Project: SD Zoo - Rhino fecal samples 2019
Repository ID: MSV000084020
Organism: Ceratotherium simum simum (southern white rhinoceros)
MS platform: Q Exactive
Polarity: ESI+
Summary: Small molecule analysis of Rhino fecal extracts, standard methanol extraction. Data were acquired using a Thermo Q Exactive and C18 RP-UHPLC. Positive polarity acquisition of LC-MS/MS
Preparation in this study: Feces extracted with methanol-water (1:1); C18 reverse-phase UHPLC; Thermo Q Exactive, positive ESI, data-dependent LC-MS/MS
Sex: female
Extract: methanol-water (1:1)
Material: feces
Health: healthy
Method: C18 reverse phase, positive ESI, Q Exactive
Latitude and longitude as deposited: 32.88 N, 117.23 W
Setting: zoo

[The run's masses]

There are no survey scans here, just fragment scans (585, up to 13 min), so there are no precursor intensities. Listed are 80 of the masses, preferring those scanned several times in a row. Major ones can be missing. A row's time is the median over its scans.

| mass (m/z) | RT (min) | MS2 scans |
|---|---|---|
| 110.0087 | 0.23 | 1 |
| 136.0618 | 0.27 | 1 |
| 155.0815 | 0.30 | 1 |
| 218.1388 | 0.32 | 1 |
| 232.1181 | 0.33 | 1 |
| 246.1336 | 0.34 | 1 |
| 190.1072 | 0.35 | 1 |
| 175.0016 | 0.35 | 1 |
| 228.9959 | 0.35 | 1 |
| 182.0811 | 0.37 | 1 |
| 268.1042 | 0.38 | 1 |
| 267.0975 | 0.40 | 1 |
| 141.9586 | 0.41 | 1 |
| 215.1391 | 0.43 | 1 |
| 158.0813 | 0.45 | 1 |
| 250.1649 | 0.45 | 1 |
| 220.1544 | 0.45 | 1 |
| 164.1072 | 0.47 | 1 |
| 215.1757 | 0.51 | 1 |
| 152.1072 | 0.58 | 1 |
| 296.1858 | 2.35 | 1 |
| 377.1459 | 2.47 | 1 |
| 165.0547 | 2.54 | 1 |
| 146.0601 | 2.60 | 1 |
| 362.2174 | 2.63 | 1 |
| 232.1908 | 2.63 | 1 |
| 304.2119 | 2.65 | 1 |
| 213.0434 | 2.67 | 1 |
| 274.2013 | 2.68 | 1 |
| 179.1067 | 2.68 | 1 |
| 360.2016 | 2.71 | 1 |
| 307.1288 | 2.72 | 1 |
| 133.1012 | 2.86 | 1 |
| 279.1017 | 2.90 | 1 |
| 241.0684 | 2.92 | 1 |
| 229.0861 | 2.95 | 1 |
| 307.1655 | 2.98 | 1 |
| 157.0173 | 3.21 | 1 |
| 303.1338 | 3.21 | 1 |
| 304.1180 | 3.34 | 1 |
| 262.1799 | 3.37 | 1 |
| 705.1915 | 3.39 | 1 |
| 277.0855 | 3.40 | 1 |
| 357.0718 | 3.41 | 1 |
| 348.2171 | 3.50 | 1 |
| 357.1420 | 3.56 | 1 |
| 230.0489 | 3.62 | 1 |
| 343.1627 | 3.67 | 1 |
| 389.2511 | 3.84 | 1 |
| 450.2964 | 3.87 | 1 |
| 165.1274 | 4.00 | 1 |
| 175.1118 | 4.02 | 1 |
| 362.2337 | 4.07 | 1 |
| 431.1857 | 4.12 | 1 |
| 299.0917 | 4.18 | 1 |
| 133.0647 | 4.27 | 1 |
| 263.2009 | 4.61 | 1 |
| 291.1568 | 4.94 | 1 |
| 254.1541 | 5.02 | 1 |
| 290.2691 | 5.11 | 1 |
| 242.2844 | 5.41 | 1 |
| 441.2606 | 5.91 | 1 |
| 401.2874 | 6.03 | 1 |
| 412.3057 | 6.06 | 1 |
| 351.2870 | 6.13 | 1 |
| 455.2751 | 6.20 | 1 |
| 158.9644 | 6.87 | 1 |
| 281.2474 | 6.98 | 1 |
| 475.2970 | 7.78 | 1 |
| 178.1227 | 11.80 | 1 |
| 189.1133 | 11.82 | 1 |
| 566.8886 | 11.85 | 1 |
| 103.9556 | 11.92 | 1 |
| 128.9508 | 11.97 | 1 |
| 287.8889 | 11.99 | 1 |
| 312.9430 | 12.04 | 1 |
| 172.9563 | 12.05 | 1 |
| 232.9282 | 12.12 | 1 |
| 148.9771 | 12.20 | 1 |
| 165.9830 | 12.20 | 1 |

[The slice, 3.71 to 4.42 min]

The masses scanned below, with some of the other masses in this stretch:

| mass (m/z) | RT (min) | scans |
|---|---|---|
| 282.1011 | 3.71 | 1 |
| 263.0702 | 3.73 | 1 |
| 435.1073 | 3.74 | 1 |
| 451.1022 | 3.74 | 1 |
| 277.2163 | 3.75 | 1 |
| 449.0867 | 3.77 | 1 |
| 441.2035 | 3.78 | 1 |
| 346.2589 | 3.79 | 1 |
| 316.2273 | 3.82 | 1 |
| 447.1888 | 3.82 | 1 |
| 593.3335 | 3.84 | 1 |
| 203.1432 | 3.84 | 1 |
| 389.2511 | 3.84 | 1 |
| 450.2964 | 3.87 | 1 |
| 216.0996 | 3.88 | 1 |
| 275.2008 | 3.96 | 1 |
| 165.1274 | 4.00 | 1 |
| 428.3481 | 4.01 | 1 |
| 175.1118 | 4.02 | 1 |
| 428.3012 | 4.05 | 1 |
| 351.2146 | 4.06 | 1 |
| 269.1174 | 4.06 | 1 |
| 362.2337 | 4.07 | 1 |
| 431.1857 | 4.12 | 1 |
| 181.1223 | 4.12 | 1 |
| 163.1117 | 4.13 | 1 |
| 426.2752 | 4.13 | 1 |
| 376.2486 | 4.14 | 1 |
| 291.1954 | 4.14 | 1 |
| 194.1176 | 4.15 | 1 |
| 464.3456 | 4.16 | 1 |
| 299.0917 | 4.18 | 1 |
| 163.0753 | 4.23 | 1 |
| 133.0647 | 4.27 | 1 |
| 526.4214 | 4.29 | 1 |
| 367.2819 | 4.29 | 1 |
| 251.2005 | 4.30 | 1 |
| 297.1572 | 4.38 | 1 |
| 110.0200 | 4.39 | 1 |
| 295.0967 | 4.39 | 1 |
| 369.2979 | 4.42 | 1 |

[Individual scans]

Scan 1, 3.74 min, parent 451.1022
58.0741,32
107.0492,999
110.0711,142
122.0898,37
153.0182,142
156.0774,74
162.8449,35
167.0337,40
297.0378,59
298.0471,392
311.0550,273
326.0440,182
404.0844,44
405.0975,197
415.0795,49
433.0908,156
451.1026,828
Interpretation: Peaks explained: 433.0908 C18H10FN10O3+, 405.0975 C17H10FN10O2+, 107.0492 C7H7O+. Level 4: C18H12FN10O4+.

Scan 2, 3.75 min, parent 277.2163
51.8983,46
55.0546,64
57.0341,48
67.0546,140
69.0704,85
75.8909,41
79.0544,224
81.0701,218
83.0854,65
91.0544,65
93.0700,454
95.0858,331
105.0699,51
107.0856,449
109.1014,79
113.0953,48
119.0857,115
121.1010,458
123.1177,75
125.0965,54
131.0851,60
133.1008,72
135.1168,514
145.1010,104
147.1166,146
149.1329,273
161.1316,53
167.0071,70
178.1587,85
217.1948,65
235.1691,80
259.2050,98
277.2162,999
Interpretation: Fragments: 135.1168 C10H15+, 121.1010 C9H13+, 93.0700 C7H9+. The ion is C18H29O2+.

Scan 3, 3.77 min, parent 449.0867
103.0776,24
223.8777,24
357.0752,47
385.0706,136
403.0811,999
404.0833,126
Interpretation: Assigned ions: 403.0811 C23H15O7+, 385.0706 C23H13O6+. The ion is C24H17O9+.

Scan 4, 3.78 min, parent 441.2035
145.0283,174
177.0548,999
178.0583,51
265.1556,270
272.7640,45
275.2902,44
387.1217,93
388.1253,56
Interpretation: Fragments: 265.1556 C14H21N2O3+, 177.0548 C10H9O3+, 145.0283 C9H5O2+. Ion C24H29N2O6+, likely [M+H]+ of C24H28N2O6; structure open. Class: Cinnamic acids and derivatives.

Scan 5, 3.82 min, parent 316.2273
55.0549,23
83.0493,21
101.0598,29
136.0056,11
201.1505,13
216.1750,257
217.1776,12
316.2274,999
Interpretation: The ion is C20H30NO2+.

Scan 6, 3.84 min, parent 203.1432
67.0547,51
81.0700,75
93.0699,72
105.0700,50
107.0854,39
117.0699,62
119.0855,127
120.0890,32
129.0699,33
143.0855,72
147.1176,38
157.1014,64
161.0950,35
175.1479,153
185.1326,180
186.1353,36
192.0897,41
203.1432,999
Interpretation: The ion is C14H19O+.

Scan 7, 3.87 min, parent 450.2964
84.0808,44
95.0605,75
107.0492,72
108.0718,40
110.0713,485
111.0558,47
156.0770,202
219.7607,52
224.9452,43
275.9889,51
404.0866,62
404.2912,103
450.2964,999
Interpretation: Ion C24H40N3O5+, likely [M+H]+ of C24H39N3O5; structure open. Class: Carboxylic acids and derivatives.

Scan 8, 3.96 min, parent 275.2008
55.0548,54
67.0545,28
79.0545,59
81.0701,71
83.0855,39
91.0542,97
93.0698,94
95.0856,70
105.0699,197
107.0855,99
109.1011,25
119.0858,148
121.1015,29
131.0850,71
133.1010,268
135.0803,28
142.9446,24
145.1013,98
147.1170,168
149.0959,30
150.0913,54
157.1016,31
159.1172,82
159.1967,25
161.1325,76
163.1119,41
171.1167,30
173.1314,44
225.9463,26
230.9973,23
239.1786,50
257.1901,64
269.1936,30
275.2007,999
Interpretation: The ion is C18H27O2+. Class: Fatty Acyls.

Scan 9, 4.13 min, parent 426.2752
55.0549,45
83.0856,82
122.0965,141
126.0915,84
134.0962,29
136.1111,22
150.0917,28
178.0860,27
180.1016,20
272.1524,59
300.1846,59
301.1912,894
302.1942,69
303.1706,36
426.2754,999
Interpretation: Fragment formulas: 301.1912 C18H25N2O2+, 126.0915 C7H12NO+, 122.0965 C8H12N+, 83.0856 C6H11+. Tentative composition C25H36N3O3+.

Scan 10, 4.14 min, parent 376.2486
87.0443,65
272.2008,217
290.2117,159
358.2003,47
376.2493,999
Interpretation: Peaks explained: 290.2117 C18H28NO2+, 272.2008 C18H26NO+. Tentative composition C22H34NO4+.

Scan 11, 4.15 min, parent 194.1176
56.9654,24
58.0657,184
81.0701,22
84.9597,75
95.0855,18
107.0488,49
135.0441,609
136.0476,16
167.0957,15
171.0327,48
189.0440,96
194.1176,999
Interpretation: Peaks explained: 135.0441 C8H7O2+, 107.0488 C7H7O+, 58.0657 C3H8N+. [M]+ of C11H16NO2; best candidate, uncertain: (4-carboxyphenyl)methyl-trimethylazanium, C[N+](C)(C)Cc1ccc(C(=O)O)cc1.
Candidates for C11H16NO2 [M]+, with the chance of each: (4-carboxyphenyl)methyl-trimethylazanium, C[N+](C)(C)Cc1ccc(C(=O)O)cc1, p=55%; (3-carboxyphenyl)methyl-trimethylazanium, C[N+](C)(C)Cc1cccc(C(=O)O)c1, p=6%; none of these, p=39%

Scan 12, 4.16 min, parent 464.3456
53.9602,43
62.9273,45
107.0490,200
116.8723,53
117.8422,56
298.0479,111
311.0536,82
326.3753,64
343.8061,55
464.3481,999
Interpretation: The ion is C24H47N3NaO4+. Another ion of the same compound would help confirm this.

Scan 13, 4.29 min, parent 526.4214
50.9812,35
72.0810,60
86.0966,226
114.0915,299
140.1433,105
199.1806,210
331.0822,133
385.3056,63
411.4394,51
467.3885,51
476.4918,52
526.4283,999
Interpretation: Ranked ion formulas (unconfirmed): C29H56N3O5+, score 0.48. Small ions: 140.1433 C9H18N+, 114.0915 C6H12NO+, 86.0966 C5H12N+, 72.0810 C4H10N+. Possible markers: 86.0966 (leucine or isoleucine immonium).

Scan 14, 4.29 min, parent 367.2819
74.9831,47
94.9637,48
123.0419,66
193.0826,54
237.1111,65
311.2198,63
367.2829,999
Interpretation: Tentative composition C20H40NaO4+.

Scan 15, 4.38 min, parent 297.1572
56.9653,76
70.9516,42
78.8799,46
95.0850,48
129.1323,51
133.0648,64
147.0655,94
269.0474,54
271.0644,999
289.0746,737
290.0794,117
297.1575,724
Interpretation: Reads as magnesium adduct ion (MgC9H27N3O4S+).

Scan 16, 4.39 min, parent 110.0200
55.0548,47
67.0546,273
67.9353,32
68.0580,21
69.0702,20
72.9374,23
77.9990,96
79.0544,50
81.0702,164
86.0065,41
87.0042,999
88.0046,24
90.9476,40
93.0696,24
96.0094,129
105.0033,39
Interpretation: No confident match or formula.

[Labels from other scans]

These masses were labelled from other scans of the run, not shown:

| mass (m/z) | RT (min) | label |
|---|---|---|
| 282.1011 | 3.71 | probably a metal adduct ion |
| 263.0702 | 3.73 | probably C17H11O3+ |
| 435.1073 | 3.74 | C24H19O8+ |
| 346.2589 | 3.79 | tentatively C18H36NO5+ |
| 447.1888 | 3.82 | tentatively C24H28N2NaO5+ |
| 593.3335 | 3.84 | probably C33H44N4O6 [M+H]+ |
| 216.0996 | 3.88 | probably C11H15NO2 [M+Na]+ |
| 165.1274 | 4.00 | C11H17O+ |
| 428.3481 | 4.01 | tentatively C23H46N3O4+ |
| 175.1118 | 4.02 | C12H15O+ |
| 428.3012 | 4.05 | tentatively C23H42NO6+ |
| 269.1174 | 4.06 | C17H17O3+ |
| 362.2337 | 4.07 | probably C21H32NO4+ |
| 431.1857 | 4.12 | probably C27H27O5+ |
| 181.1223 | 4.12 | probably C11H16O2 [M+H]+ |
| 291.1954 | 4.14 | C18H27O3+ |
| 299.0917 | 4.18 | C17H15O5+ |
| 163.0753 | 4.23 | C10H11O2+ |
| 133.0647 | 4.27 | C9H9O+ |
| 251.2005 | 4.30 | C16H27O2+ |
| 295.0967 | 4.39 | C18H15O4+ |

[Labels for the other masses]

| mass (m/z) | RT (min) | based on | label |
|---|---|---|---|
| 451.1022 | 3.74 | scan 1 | C18H12FN10O4+ |
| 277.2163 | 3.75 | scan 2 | C18H29O2+ |
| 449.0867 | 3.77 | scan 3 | C24H17O9+ |
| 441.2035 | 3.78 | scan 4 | probably C24H28N2O6 [M+H]+ |
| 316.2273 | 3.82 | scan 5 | C20H30NO2+ |
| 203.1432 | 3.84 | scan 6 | C14H19O+ |
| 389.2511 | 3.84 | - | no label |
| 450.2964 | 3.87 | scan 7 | probably C24H39N3O5 [M+H]+ |
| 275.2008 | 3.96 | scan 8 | C18H27O2+ |
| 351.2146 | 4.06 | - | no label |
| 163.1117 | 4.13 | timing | probably [M+H-H2O]+ of the molecule that gives 181.1223 (C11H16O2) |
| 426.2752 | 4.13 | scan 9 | tentatively C25H36N3O3+ |
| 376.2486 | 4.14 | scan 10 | tentatively C22H34NO4+ |
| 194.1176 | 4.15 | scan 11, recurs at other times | tentatively (4-carboxyphenyl)methyl-trimethylazanium, C11H16NO2 [M]+, usually a lab contaminant (perhaps background, or a peak's tail) |
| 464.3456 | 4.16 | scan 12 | probably C24H47N3NaO4+ |
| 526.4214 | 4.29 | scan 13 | no label |
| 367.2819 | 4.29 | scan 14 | tentatively C20H40NaO4+ |
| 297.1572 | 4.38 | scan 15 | probably a magnesium adduct ion |
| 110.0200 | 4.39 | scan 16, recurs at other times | no label (perhaps background, or a peak's tail) |
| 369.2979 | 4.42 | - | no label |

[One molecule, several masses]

- At 4.12 min, 2 masses probably come from one molecule, C11H16O2: 181.1223 [M+H]+ and 163.1117 [M+H-H2O]+.